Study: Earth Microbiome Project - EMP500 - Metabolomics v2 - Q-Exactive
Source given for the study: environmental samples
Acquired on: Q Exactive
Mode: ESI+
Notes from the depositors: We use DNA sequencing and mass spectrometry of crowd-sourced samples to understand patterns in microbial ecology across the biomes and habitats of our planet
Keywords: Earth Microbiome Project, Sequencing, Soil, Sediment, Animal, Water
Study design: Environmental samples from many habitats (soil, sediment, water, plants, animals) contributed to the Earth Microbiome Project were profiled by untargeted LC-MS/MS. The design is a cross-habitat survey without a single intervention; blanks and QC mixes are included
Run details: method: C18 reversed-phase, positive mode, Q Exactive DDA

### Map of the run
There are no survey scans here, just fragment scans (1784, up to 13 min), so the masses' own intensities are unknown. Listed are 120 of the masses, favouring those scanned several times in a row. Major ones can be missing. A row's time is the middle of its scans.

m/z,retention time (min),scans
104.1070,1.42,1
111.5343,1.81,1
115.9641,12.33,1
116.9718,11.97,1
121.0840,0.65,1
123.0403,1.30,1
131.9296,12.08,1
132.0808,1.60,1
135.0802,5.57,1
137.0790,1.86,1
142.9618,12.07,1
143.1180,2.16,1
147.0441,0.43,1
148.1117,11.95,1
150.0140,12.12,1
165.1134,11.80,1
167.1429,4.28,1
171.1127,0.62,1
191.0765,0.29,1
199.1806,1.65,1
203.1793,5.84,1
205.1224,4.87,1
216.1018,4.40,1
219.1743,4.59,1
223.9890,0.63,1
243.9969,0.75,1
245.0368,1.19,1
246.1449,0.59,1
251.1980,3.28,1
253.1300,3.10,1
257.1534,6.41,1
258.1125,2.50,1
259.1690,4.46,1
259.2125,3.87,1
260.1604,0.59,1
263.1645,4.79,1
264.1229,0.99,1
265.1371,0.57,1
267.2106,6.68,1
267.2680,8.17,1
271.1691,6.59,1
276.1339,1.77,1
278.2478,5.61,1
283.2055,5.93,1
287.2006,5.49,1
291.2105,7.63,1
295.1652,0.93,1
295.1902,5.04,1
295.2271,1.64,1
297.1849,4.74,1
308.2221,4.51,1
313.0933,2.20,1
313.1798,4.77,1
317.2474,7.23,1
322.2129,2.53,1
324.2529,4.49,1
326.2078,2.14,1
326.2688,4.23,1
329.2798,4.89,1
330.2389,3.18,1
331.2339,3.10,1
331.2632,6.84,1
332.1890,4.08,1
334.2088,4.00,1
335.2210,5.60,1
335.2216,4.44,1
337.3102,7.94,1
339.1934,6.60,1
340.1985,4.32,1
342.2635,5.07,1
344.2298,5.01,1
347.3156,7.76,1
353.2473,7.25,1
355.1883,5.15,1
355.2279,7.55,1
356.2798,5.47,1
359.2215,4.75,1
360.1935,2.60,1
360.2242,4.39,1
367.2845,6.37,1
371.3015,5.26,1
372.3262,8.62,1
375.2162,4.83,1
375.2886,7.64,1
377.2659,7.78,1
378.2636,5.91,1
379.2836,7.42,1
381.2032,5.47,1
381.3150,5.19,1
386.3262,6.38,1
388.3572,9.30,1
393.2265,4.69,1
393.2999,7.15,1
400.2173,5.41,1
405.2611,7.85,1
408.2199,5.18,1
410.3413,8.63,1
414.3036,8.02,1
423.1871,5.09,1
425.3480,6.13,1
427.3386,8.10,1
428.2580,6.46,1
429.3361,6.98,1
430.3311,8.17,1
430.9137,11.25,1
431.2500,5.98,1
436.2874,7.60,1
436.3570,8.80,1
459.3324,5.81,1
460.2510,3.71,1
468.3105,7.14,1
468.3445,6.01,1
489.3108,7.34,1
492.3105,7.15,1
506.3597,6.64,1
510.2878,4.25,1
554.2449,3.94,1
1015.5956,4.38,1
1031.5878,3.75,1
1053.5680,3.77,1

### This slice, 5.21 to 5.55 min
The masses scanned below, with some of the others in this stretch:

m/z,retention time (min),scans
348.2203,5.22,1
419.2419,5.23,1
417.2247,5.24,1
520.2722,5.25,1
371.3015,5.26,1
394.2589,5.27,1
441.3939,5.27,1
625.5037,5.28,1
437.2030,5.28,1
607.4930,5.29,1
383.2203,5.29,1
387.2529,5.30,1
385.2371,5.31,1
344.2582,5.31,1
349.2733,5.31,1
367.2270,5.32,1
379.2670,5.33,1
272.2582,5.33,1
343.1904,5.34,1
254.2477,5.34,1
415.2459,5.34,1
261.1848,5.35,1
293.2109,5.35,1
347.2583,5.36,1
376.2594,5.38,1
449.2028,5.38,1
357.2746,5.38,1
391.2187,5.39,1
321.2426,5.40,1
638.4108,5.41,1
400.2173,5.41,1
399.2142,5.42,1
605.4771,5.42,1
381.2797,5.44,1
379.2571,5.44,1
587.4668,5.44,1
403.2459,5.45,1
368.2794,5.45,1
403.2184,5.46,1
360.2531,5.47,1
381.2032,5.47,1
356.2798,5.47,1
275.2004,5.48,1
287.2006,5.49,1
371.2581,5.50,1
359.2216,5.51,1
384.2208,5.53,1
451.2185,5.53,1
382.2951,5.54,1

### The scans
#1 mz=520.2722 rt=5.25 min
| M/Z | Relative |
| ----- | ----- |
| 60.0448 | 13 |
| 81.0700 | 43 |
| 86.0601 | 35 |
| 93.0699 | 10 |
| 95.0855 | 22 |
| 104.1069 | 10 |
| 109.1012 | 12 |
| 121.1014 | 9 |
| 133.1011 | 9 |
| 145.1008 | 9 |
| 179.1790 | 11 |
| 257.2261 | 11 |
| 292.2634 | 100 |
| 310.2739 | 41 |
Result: Candidate ion formulas, none certain: C28H42NO6S+ 0.82. Assuming C28H42NO6S+: assigned ions: 310.2739 C19H36NO2+, 292.2634 C19H34NO+, 257.2261 C19H29+, 179.1790 C13H23+, 145.1008 C11H13+, 133.1011 C10H13+, 121.1014 C9H13+, 109.1012 C8H13+, 104.1069 C5H14NO+, 95.0855 C7H11+, 93.0699 C7H9+, 86.0601 C4H8NO+, 81.0700 C6H9+, 60.0448 C2H6NO+.

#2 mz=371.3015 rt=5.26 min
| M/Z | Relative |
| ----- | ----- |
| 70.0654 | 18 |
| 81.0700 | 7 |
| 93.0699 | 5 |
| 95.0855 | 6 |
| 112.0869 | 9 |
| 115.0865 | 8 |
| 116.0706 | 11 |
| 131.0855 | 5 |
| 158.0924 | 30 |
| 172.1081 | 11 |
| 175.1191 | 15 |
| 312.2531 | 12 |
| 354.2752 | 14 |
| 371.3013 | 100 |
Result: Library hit: CCCCCCCCCCCCC(=O)NC(CCCNC(=N)N)C(=O)O; C19H38N4O3; [M+H]+. Chain isomers are possible.
Assigned peaks:
- 70.0654 C4H8N+
- 81.0700 C6H9+
- 93.0699 C7H9+
- 95.0855 C7H11+
- 112.0869 C5H10N3+
- 115.0865 C5H11N2O+
- 116.0706 C5H10NO2+
- 131.0855 C10H11+
- 158.0924 C6H12N3O2+
- 175.1191 C6H15N4O2+ (loss of C13H24O)
- 312.2531 C18H34NO3+ (loss of CH5N3)
- 354.2752 C19H36N3O3+ (loss of NH3)
- 371.3013 C19H39N4O3+ (precursor)

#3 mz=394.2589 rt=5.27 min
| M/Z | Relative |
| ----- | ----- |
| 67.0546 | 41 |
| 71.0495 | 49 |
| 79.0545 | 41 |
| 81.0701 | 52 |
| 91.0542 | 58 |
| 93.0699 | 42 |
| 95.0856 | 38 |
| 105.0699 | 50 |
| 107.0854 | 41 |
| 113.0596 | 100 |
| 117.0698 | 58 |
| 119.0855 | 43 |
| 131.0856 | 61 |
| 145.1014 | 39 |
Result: The ion is C22H36NO5+. Estimated probability 1.00.
Assigned peaks:
- 67.0546 C5H7+
- 71.0495 C4H7O+
- 79.0545 C6H7+
- 81.0701 C6H9+
- 91.0542 C7H7+
- 93.0699 C7H9+
- 95.0856 C7H11+
- 105.0699 C8H9+
- 107.0854 C8H11+
- 113.0596 C6H9O2+
- 117.0698 C9H9+
- 119.0855 C9H11+
- 131.0856 C10H11+
- 145.1014 C11H13+

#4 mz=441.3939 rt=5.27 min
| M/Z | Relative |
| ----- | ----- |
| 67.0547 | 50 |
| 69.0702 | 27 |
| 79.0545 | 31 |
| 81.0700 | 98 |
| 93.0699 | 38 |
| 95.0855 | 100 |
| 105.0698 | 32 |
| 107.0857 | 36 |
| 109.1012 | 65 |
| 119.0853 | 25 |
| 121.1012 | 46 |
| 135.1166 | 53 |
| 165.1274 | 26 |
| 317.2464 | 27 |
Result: Ion C27H53O4+, likely [M+H]+ of C27H52O4; structure open. Estimated probability 0.94.
Assigned peaks:
- 67.0547 C5H7+
- 69.0702 C5H9+
- 79.0545 C6H7+
- 81.0700 C6H9+
- 93.0699 C7H9+
- 95.0855 C7H11+
- 105.0698 C8H9+
- 107.0857 C8H11+
- 109.1012 C8H13+
- 119.0853 C9H11+
- 121.1012 C9H13+
- 135.1166 C10H15+
- 165.1274 C11H17O+

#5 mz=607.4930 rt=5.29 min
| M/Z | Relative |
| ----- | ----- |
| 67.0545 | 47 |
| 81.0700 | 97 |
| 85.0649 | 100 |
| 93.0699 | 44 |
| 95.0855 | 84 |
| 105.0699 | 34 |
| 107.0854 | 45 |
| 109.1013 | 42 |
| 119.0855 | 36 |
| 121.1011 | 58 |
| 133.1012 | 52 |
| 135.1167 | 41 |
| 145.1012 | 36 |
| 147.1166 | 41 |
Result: Ion C37H67O6+; neutral C37H66O6, RDBE 5; structure open.
Assigned peaks:
- 67.0545 C5H7+
- 81.0700 C6H9+
- 85.0649 C5H9O+
- 93.0699 C7H9+
- 95.0855 C7H11+
- 105.0699 C8H9+
- 107.0854 C8H11+
- 109.1013 C8H13+
- 119.0855 C9H11+
- 121.1011 C9H13+
- 133.1012 C10H13+
- 135.1167 C10H15+
- 145.1012 C11H13+
- 147.1166 C11H15+

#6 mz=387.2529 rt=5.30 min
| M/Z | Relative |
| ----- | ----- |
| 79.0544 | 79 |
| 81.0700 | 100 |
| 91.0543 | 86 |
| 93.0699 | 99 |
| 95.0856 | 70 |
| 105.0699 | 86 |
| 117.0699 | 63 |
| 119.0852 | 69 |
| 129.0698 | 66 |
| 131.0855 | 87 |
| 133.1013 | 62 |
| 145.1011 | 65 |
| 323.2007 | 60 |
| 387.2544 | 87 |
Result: The ion is C24H35O4+. Estimated probability 1.00.
Assigned peaks:
- 79.0544 C6H7+
- 81.0700 C6H9+
- 91.0543 C7H7+
- 93.0699 C7H9+
- 95.0856 C7H11+
- 105.0699 C8H9+
- 117.0699 C9H9+
- 119.0852 C9H11+
- 129.0698 C10H9+
- 131.0855 C10H11+
- 133.1013 C10H13+
- 145.1011 C11H13+
- 323.2007 C22H27O2+
- 387.2544 C24H35O4+ (precursor)

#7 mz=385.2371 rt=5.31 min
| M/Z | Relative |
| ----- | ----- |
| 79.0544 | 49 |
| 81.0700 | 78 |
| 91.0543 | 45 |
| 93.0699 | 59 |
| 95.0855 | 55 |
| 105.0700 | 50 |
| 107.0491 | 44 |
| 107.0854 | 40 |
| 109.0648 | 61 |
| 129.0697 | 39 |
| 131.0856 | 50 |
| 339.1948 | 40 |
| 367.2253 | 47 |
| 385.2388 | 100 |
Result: The ion is C24H33O4+. Estimated probability 1.00.
Assigned peaks:
- 79.0544 C6H7+
- 81.0700 C6H9+
- 91.0543 C7H7+
- 93.0699 C7H9+
- 95.0855 C7H11+
- 105.0700 C8H9+
- 107.0491 C7H7O+
- 107.0854 C8H11+
- 109.0648 C7H9O+
- 129.0697 C10H9+
- 131.0856 C10H11+
- 339.1948 C22H27O3+ (loss of C2H6O)
- 385.2388 C24H33O4+ (precursor)

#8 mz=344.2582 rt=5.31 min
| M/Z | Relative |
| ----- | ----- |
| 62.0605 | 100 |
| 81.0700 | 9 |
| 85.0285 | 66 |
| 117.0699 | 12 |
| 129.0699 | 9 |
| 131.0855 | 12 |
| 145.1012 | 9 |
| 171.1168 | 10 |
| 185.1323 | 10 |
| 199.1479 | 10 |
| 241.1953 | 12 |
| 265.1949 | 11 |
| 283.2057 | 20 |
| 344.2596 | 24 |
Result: Level 3: NAE 20:6 | C22H33NO2 | [M+H]+. Double-bond position and branching are not determined.
Assigned peaks:
- 62.0605 C2H8NO+
- 81.0700 C6H9+
- 85.0285 C4H5O2+
- 117.0699 C9H9+
- 129.0699 C10H9+
- 131.0855 C10H11+
- 145.1012 C11H13+ (loss of C11H21NO2)
- 171.1168 C13H15+ (loss of C9H19NO2)
- 185.1323 C14H17+ (loss of C8H17NO2)
- 199.1479 C15H19+ (loss of C7H15NO2)
- 241.1953 C18H25+ (loss of C4H9NO2)
- 265.1949 C20H25+
- 283.2057 C20H27O+ (loss of C2H7NO)
- 344.2596 C22H34NO2+ (precursor)

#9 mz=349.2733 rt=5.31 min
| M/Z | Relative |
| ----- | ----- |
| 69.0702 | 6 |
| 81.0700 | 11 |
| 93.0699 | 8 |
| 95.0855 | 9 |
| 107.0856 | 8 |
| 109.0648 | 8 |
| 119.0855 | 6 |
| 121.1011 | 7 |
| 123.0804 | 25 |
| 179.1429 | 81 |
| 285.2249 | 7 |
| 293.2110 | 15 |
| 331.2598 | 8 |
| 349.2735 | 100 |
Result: The ion is C22H37O3+. Estimated probability 1.00.
Assigned peaks:
- 69.0702 C5H9+
- 81.0700 C6H9+
- 93.0699 C7H9+
- 95.0855 C7H11+
- 107.0856 C8H11+
- 109.0648 C7H9O+
- 119.0855 C9H11+
- 121.1011 C9H13+
- 123.0804 C8H11O+
- 179.1429 C12H19O+ (loss of C10H18O2)
- 293.2110 C18H29O3+ (loss of C4H8)
- 349.2735 C22H37O3+ (precursor)

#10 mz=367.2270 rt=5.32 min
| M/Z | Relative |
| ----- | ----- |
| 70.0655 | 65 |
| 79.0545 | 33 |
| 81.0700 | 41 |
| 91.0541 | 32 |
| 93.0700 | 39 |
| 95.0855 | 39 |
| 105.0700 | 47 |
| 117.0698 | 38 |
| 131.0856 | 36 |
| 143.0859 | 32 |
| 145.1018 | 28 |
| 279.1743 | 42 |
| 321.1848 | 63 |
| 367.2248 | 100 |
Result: Losses from the precursor: C2H6O to 321.1848. Fragments with one fitting formula: 143.0859 C11H11+, 131.0856 C10H11+, 117.0698 C9H9+, 105.0700 C8H9+, 95.0855 C7H11+, 93.0700 C7H9+, 91.0541 C7H7+, 81.0700 C6H9+, 79.0545 C6H7+, 70.0655 C4H8N+.

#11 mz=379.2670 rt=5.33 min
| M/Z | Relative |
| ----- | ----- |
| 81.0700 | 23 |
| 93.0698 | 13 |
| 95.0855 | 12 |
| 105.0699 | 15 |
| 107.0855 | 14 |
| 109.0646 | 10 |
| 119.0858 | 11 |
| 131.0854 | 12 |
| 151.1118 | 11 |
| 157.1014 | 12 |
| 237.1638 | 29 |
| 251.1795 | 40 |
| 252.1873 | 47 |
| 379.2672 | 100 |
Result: Fragments with one fitting formula: 157.1014 C12H13+, 151.1118 C10H15O+, 131.0854 C10H11+, 119.0858 C9H11+, 109.0646 C7H9O+, 107.0855 C8H11+, 105.0699 C8H9+, 95.0855 C7H11+, 93.0698 C7H9+, 81.0700 C6H9+.

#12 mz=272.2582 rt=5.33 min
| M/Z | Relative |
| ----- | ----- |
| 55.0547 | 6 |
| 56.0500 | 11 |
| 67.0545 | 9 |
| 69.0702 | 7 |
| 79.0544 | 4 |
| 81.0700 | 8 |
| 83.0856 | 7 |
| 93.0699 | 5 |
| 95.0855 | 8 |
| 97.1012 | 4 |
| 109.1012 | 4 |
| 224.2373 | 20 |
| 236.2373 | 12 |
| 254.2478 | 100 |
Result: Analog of SPB 17:1;O2; mass difference -14.0157, -CH2. So [M+H]+ of C16H33NO2. Likely change: one CH2 fewer (demethylated form or lower homolog). The formula is firmer than the structure.
Assigned peaks:
- 55.0547 C4H7+
- 56.0500 C3H6N+
- 67.0545 C5H7+
- 69.0702 C5H9+
- 79.0544 C6H7+
- 81.0700 C6H9+
- 83.0856 C6H11+ (loss of C10H23NO2)
- 93.0699 C7H9+
- 95.0855 C7H11+
- 97.1012 C7H13+ (loss of C9H21NO2)
- 109.1012 C8H13+
- 224.2373 C15H30N+ (loss of CH4O2)
- 236.2373 C16H30N+ (loss of 2 H2O)
- 254.2478 C16H32NO+ (loss of H2O)

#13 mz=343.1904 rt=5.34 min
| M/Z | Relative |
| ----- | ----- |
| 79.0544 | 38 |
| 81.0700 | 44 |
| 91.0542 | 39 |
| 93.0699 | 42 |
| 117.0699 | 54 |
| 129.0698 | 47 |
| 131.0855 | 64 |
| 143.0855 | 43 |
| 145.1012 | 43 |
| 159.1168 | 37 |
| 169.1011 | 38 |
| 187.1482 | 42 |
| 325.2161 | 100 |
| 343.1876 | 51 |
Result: The ion is C21H27O4+. A better scan would help confirm this. Estimated probability 0.96.
Assigned peaks:
- 79.0544 C6H7+
- 81.0700 C6H9+
- 91.0542 C7H7+
- 93.0699 C7H9+
- 117.0699 C9H9+
- 129.0698 C10H9+
- 131.0855 C10H11+
- 143.0855 C11H11+
- 145.1012 C11H13+ (loss of C10H14O4)
- 159.1168 C12H15+ (loss of C9H12O4)
- 169.1011 C13H13+ (loss of C8H14O4)
- 187.1482 C14H19+ (loss of C7H8O4)
- 343.1876 C21H27O4+ (precursor)

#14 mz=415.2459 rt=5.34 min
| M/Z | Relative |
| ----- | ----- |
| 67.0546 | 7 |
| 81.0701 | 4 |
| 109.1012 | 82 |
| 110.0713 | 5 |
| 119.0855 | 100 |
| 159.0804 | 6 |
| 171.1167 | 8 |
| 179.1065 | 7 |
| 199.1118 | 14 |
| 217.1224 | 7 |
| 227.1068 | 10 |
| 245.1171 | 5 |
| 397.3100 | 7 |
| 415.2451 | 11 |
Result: Ion formula probably C23H36NaO5+. A better scan would help confirm this. Estimated probability 0.76.
Assigned peaks:
- 67.0546 C5H7+
- 81.0701 C6H9+
- 109.1012 C8H13+
- 119.0855 C9H11+
- 159.0804 C11H11O+
- 171.1167 C13H15+
- 179.1065 C11H15O2+
- 199.1118 C14H15O+
- 217.1224 C14H17O2+ (loss of C9H19NaO3)
- 227.1068 C15H15O2+
- 245.1171 C15H17O3+
- 415.2451 C23H36NaO5+ (precursor)

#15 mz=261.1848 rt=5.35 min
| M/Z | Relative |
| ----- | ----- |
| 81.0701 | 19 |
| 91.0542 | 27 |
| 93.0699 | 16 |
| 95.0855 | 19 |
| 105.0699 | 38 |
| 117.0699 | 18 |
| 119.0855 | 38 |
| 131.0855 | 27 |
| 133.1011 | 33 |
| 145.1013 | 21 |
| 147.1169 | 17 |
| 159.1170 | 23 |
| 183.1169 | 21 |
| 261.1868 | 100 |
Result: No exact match. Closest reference: FA 20:4;O ([M+H-H2O]+ 303.2319), shifted by -42.0470 (-C3H6). Ion formula C17H25O2+. The link is tentative.
Assigned peaks:
- 81.0701 C6H9+ (loss of C11H16O2)
- 91.0542 C7H7+ (loss of C10H18O2)
- 93.0699 C7H9+ (loss of C10H16O2)
- 95.0855 C7H11+ (loss of C10H14O2)
- 105.0699 C8H9+ (loss of C9H16O2)
- 117.0699 C9H9+ (loss of C8H16O2)
- 119.0855 C9H11+ (loss of C8H14O2)
- 131.0855 C10H11+ (loss of C7H14O2)
- 133.1011 C10H13+ (loss of C7H12O2)
- 145.1013 C11H13+ (loss of C6H12O2)
- 147.1169 C11H15+ (loss of C6H10O2)
- 159.1170 C12H15+ (loss of C5H10O2)
- 183.1169 C14H15+
- 261.1868 C17H25O2+ (precursor)

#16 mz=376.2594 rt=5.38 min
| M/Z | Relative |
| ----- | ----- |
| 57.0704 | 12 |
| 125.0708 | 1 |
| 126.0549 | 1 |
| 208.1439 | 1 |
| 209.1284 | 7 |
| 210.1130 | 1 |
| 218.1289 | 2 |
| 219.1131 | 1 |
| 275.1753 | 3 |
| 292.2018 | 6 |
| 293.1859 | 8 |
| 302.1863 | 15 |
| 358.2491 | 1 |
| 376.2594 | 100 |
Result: Likely CC(C)(C)C(=O)Nc1cc(NC(=O)C(C)(C)C)cc(NC(=O)C(C)(C)C)c1 (C21H33N3O3, [M+H]+). Estimated probability 0.75. Class: Benzene and substituted derivatives.
Assigned peaks:
- 57.0704 C4H9+ (*C(C)(C)C)
- 125.0708 C6H9N2O+
- 126.0549 C6H8NO2+
- 209.1284 C11H17N2O2+ (loss of C10H17NO)
- 210.1130 C11H16NO3+ (loss of C10H18N2)
- 218.1289 C12H16N3O+ (loss of C9H18O2)
- 219.1131 C12H15N2O2+ (loss of C9H19NO)
- 275.1753 C16H23N2O2+ (*c1cc(NC(=O)C(C)(C)C)cc(NC(=O)C(C)(C)C)c1)
- 292.2018 C16H26N3O2+ (*Nc1cc(NC(=O)C(C)(C)C)cc(NC(=O)C(C)(C)C)c1)
- 293.1859 C16H25N2O3+ (loss of C5H9N)
- 302.1863 C17H24N3O2+ (loss of C4H10O)
- 358.2491 C21H32N3O2+ (loss of H2O)
- 376.2594 C21H34N3O3+ (precursor)
Structure candidates for C21H33N3O3 [M+H]+, most likely first:
- CC(C)(C)C(=O)Nc1cc(NC(=O)C(C)(C)C)cc(NC(=O)C(C)(C)C)c1 (0.75)
- none of these (0.25)

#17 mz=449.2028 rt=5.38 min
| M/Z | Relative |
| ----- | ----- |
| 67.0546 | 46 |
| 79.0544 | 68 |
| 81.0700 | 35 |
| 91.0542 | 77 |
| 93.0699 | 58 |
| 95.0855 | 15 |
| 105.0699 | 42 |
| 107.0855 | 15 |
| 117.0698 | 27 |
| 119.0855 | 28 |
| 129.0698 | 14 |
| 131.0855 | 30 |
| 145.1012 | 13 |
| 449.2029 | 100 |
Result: Fragments with one fitting formula: 145.1012 C11H13+, 131.0855 C10H11+, 129.0698 C10H9+, 119.0855 C9H11+, 117.0698 C9H9+, 107.0855 C8H11+, 105.0699 C8H9+, 95.0855 C7H11+, 93.0699 C7H9+, 91.0542 C7H7+, 81.0700 C6H9+, 79.0544 C6H7+, 67.0546 C5H7+. Candidate ion formulas, none certain: C20H33O11+ 0.45.

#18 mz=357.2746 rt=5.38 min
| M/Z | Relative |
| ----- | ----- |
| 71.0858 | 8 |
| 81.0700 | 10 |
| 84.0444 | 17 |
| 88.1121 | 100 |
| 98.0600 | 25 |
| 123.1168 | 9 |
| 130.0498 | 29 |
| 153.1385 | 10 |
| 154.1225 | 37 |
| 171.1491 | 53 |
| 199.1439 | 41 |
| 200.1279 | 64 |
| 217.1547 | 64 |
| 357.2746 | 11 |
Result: Tentatively Gln-C14:0, CCCCCCCCCCCCCC(=O)NC(CCC(N)=O)C(=O)O or a related isomer (C19H36N2O4, [M+H]+). Estimated probability 0.59.
Assigned peaks:
- 71.0858 C5H11+
- 81.0700 C6H9+
- 84.0444 C4H6NO+
- 88.1121 C5H14N+
- 98.0600 C5H8NO+
- 123.1168 C9H15+
- 130.0498 C5H8NO3+
- 153.1385 C9H17N2+
- 154.1225 C9H16NO+
- 171.1491 C9H19N2O+ (loss of C10H18O3)
- 199.1439 C10H19N2O2+ (loss of C9H18O2)
- 200.1279 C10H18NO3+ (loss of C9H19NO)
- 217.1547 C10H21N2O3+ (loss of C9H16O)
- 357.2746 C19H37N2O4+ (precursor)
Structure candidates for C19H36N2O4 [M+H]+, most likely first:
- Gln-C14:0, CCCCCCCCCCCCCC(=O)NC(CCC(N)=O)C(=O)O (0.15)
- none of these (0.85)

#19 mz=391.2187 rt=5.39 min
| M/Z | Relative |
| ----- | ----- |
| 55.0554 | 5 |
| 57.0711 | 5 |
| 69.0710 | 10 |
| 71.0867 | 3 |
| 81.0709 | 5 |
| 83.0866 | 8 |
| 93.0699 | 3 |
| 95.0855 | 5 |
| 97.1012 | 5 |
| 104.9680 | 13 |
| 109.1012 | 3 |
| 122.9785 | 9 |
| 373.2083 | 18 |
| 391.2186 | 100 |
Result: Losses from the precursor: H2O to 373.2083. Fragments with one fitting formula: 109.1012 C8H13+, 97.1012 C7H13+, 95.0855 C7H11+, 93.0699 C7H9+.

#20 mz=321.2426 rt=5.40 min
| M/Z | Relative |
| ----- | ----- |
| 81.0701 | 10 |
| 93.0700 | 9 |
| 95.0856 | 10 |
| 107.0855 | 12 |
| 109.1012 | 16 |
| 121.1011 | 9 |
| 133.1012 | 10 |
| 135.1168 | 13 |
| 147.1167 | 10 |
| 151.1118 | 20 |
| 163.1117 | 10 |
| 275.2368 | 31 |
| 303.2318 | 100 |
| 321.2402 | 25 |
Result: Tentatively 12,15-Epoxy-13,14-dimethyloctadeca-12,14,16-trienoic acid, CC=Cc1oc(CCCCCCCCCCC(=O)O)c(C)c1C or a related isomer (C20H32O3, [M+H]+). Estimated probability 0.57.
Assigned peaks:
- 81.0701 C6H9+
- 93.0700 C7H9+
- 95.0856 C7H11+
- 107.0855 C8H11+
- 109.1012 C8H13+
- 121.1011 C9H13+
- 133.1012 C10H13+ (loss of C10H20O3)
- 135.1168 C10H15+ (loss of C10H18O3)
- 147.1167 C11H15+ (loss of C9H18O3)
- 151.1118 C10H15O+ (loss of C10H18O2)
- 163.1117 C11H15O+ (loss of C9H18O2)
- 275.2368 C19H31O+ (loss of CH2O2)
- 303.2318 C20H31O2+ (loss of H2O)
- 321.2402 C20H33O3+ (precursor)

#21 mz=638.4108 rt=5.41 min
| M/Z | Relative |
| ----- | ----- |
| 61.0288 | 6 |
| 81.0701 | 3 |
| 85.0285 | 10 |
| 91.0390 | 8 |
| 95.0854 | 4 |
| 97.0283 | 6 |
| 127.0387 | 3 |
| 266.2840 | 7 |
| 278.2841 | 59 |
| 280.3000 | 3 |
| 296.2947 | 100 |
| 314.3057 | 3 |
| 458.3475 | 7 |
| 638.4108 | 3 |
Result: Ion formula probably C31H60NO12+. Estimated probability 0.59.
Assigned peaks:
- 61.0288 C2H5O2+
- 85.0285 C4H5O2+
- 91.0390 C3H7O3+
- 97.0283 C5H5O2+
- 266.2840 C18H36N+
- 278.2841 C19H36N+
- 296.2947 C19H38NO+
- 458.3475 C25H48NO6+ (loss of C6H12O6)
- 638.4108 C31H60NO12+ (precursor)

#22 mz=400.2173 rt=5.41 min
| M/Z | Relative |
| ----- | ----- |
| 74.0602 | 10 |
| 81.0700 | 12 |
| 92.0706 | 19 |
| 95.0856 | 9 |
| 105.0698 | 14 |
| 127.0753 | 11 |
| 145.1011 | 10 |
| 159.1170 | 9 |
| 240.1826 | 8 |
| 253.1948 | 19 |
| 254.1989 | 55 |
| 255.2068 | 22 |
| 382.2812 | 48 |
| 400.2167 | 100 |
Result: Ion formula probably C22H32NaO5+. What was isolated is the M+1 isotope of that ion.

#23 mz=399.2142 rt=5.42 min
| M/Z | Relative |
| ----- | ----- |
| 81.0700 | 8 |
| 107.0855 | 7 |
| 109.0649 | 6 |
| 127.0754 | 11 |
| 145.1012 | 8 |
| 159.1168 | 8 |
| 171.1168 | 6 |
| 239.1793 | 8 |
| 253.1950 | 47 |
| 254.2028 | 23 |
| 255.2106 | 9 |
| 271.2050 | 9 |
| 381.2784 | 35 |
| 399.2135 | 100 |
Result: Ion C22H32NaO5+, likely [M+Na]+ of C22H32O5; structure open. Estimated probability 0.90.
Assigned peaks:
- 81.0700 C6H9+
- 107.0855 C8H11+
- 109.0649 C7H9O+
- 127.0754 C7H11O2+
- 145.1012 C11H13+
- 159.1168 C12H15+
- 171.1168 C13H15+
- 239.1793 C18H23+ (loss of C4H9NaO5)
- 253.1950 C19H25+ (loss of C3H7NaO5)
- 254.2028 C19H26+•
- 255.2106 C19H27+ (loss of C3H5NaO5)
- 271.2050 C19H27O+ (loss of C3H5NaO4)
- 399.2135 C22H32NaO5+ (precursor)

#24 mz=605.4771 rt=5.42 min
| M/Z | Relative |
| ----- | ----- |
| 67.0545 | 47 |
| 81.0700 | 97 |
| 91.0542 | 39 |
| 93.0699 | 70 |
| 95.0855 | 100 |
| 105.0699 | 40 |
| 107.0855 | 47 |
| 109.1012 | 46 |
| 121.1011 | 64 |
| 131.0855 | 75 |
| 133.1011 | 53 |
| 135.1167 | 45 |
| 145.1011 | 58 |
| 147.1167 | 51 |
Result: Ion formula probably C37H65O6+. Estimated probability 0.53.
Assigned peaks:
- 67.0545 C5H7+
- 81.0700 C6H9+
- 91.0542 C7H7+
- 93.0699 C7H9+
- 95.0855 C7H11+
- 105.0699 C8H9+
- 107.0855 C8H11+
- 109.1012 C8H13+
- 121.1011 C9H13+
- 131.0855 C10H11+
- 133.1011 C10H13+
- 135.1167 C10H15+
- 145.1011 C11H13+
- 147.1167 C11H15+

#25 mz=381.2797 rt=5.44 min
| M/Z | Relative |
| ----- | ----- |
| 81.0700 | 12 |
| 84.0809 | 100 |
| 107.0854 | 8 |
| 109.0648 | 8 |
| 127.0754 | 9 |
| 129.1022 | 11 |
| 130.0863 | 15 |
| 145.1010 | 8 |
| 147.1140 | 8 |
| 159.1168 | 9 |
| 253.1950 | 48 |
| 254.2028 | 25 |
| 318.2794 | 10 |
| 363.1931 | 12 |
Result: Fragments with one fitting formula: 159.1168 C12H15+, 145.1010 C11H13+, 130.0863 C6H12NO2+, 129.1022 C6H13N2O+, 127.0754 C7H11O2+, 109.0648 C7H9O+, 107.0854 C8H11+, 84.0809 C5H10N+, 81.0700 C6H9+.

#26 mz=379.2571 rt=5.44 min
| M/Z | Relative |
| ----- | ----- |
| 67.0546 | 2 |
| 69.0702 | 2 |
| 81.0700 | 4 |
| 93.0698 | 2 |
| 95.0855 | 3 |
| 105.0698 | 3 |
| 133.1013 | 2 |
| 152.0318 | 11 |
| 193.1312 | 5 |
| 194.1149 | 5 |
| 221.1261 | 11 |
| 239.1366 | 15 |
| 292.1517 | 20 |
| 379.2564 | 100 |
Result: Appears at about the same time as scan 18, and together they fit one molecule, C19H36N2O4, as [M+H]+ there and [M+Na]+ here. Tentatively Gln-C14:0, CCCCCCCCCCCCCC(=O)NC(CCC(N)=O)C(=O)O or a related isomer (C19H36N2O4, [M+Na]+). Another ion of the same compound would help confirm this. Estimated probability 0.54.
Assigned peaks:
- 67.0546 C5H7+
- 69.0702 C5H9+
- 81.0700 C6H9+
- 93.0698 C7H9+
- 95.0855 C7H11+
- 105.0698 C8H9+
- 133.1013 C10H13+
- 152.0318 C5H7NNaO3+
- 193.1312 C9H18N2NaO+ (loss of C10H18O3)
- 194.1149 C9H17NNaO2+ (loss of C10H19NO2)
- 221.1261 C10H18N2NaO2+ (loss of C9H18O2)
- 239.1366 C10H20N2NaO3+ (loss of C9H16O)
- 292.1517 C14H23NNaO4+ (loss of C5H13N)
- 379.2564 C19H36N2NaO4+ (precursor)

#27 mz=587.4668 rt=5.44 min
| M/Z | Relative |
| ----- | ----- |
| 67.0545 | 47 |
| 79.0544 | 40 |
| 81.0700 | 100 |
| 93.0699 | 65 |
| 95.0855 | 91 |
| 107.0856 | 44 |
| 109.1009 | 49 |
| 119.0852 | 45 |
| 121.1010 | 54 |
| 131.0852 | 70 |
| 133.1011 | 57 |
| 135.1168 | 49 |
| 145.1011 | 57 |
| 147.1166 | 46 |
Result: Precursor ion composition C37H63O5+; no structure assigned.
Assigned peaks:
- 67.0545 C5H7+
- 79.0544 C6H7+
- 81.0700 C6H9+
- 93.0699 C7H9+
- 95.0855 C7H11+
- 107.0856 C8H11+
- 109.1009 C8H13+
- 119.0852 C9H11+
- 121.1010 C9H13+
- 131.0852 C10H11+
- 133.1011 C10H13+
- 135.1168 C10H15+
- 145.1011 C11H13+
- 147.1166 C11H15+

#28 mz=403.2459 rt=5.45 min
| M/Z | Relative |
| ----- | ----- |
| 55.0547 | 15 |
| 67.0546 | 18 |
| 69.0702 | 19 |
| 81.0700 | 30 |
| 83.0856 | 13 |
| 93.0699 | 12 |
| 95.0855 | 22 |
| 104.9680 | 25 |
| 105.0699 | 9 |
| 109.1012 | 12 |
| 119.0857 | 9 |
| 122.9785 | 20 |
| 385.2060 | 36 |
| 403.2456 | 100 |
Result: Ion C22H36NaO5+, likely [M+Na]+ of C22H36O5; structure open. Estimated probability 0.78.
Assigned peaks:
- 55.0547 C4H7+
- 67.0546 C5H7+
- 69.0702 C5H9+
- 81.0700 C6H9+
- 83.0856 C6H11+
- 93.0699 C7H9+
- 95.0855 C7H11+
- 105.0699 C8H9+
- 109.1012 C8H13+
- 119.0857 C9H11+
- 403.2456 C22H36NaO5+ (precursor)

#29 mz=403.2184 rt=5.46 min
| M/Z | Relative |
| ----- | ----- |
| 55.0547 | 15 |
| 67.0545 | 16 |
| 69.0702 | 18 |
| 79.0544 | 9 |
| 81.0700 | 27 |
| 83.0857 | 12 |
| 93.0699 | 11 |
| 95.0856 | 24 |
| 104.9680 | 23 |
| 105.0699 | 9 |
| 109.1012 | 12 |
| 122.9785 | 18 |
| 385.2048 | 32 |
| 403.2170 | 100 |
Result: Fragments with one fitting formula: 109.1012 C8H13+, 105.0699 C8H9+, 95.0856 C7H11+, 93.0699 C7H9+, 83.0857 C6H11+, 81.0700 C6H9+, 79.0544 C6H7+, 69.0702 C5H9+, 67.0545 C5H7+, 55.0547 C4H7+.

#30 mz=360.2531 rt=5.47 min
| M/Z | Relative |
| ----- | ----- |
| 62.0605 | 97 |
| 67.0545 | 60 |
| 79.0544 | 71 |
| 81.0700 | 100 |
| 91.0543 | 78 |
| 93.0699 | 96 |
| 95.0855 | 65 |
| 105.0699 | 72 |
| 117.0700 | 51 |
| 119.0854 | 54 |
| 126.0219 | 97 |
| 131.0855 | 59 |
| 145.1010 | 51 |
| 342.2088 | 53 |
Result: The ion is C22H34NO3+. Estimated probability 0.99.
Assigned peaks:
- 62.0605 C2H8NO+
- 67.0545 C5H7+
- 79.0544 C6H7+
- 81.0700 C6H9+
- 91.0543 C7H7+
- 93.0699 C7H9+
- 95.0855 C7H11+
- 105.0699 C8H9+
- 117.0700 C9H9+
- 119.0854 C9H11+
- 131.0855 C10H11+
- 145.1010 C11H13+

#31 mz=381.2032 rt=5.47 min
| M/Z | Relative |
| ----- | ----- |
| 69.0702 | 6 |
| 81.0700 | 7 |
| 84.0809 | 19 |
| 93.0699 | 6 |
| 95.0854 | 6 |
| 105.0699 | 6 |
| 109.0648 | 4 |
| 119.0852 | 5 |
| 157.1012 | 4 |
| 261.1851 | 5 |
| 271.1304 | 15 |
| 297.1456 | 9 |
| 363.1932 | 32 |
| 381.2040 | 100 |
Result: Losses from the precursor: H2O to 363.1932. Fragments with one fitting formula: 157.1012 C12H13+, 119.0852 C9H11+, 109.0648 C7H9O+, 105.0699 C8H9+, 95.0854 C7H11+, 93.0699 C7H9+, 84.0809 C5H10N+, 81.0700 C6H9+, 69.0702 C5H9+.

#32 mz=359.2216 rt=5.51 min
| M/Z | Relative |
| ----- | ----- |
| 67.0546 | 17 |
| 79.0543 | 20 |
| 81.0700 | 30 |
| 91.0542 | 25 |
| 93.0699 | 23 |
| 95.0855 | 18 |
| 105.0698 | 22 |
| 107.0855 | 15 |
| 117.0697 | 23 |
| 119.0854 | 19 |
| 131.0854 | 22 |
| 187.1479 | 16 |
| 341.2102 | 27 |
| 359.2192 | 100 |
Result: [M+H]+ of C22H30O4. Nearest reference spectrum Canrenoic acid, CC12CCC(=O)C=C1C=CC1C2CCC2(C)C1CCC2(O)CCC(=O)O; the fit is partial, so an isomer is as likely. Belongs to Lipids and lipid-like molecules / Steroids and steroid derivatives.
Assigned peaks:
- 67.0546 C5H7+
- 79.0543 C6H7+
- 81.0700 C6H9+
- 91.0542 C7H7+
- 93.0699 C7H9+
- 95.0855 C7H11+
- 105.0698 C8H9+
- 107.0855 C8H11+
- 117.0697 C9H9+
- 119.0854 C9H11+
- 131.0854 C10H11+
- 359.2192 C22H31O4+ (precursor)

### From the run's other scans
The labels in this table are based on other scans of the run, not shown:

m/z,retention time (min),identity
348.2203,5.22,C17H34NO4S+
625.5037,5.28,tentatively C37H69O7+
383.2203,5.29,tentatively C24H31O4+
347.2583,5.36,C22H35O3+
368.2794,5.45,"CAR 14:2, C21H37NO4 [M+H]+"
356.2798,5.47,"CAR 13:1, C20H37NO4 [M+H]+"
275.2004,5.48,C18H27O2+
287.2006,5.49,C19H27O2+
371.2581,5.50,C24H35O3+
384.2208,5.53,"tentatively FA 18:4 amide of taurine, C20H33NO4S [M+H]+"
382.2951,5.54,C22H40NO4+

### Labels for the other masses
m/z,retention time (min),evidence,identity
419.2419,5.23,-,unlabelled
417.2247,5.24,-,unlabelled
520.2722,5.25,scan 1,unlabelled
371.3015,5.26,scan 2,"putatively CCCCCCCCCCCCC(=O)NC(CCCNC(=N)N)C(=O)O or an isomer, C19H38N4O3 [M+H]+"
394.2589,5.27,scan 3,C22H36NO5+
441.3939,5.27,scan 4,probably C27H52O4 [M+H]+
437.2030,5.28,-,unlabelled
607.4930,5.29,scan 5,C37H67O6+
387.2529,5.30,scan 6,C24H35O4+
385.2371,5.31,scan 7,C24H33O4+
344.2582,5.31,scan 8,"NAE 20:6, C22H33NO2 [M+H]+"
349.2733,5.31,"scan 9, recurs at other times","C22H37O3+ (perhaps background, or a peak's tail)"
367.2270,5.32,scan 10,unlabelled
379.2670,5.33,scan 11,unlabelled
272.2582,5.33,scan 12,probably C16H33NO2 [M+H]+
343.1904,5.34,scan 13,probably C21H27O4+
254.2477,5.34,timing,probably [M+H-H2O]+ of the molecule that gives 272.2582 (C16H33NO2)
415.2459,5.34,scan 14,tentatively C23H36NaO5+
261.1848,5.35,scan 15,C17H25O2+
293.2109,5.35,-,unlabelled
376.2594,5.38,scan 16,"likely CC(C)(C)C(=O)Nc1cc(NC(=O)C(C)(C)C)cc(NC(=O)C(C)(C)C)c1, C21H33N3O3 [M+H]+, usually a lab contaminant"
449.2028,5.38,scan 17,unlabelled
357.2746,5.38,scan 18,"tentatively Gln-C14:0 or an isomer, C19H36N2O4 [M+H]+"
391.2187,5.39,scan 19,unlabelled
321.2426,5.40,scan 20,"tentatively 12,15-Epoxy-13,14-dimethyloctadeca-12,14,16-trienoic acid or an isomer, C20H32O3 [M+H]+"
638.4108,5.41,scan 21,tentatively C31H60NO12+
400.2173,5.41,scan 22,perhaps an isotope peak of C22H32NaO5+
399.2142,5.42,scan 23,probably C22H32O5 [M+Na]+
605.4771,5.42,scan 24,tentatively C37H65O6+
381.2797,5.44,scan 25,unlabelled
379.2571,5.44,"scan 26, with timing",probably [M+Na]+ of the molecule that gives 357.2746 (tentatively Gln-C14:0 or an isomer)
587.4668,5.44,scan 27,C37H63O5+
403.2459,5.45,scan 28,probably C22H36O5 [M+Na]+
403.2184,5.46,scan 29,unlabelled
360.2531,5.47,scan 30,C22H34NO3+
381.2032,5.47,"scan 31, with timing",probably [M+Na]+ of the molecule that gives 359.2216 (tentatively Canrenoic acid or an isomer)
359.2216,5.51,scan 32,"tentatively Canrenoic acid or an isomer, C22H30O4 [M+H]+"
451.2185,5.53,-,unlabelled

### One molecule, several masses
- At 5.33 min, 2 masses probably come from one molecule, C16H33NO2: 272.2582 [M+H]+ and 254.2477 [M+H-H2O]+.
- At 5.38 min, 2 masses probably come from one molecule, tentatively Gln-C14:0 or an isomer (C19H36N2O4): 357.2746 [M+H]+ and 379.2571 [M+Na]+.
- At 5.51 min, 2 masses probably come from one molecule, tentatively Canrenoic acid or an isomer (C22H30O4): 359.2216 [M+H]+ and 381.2032 [M+Na]+.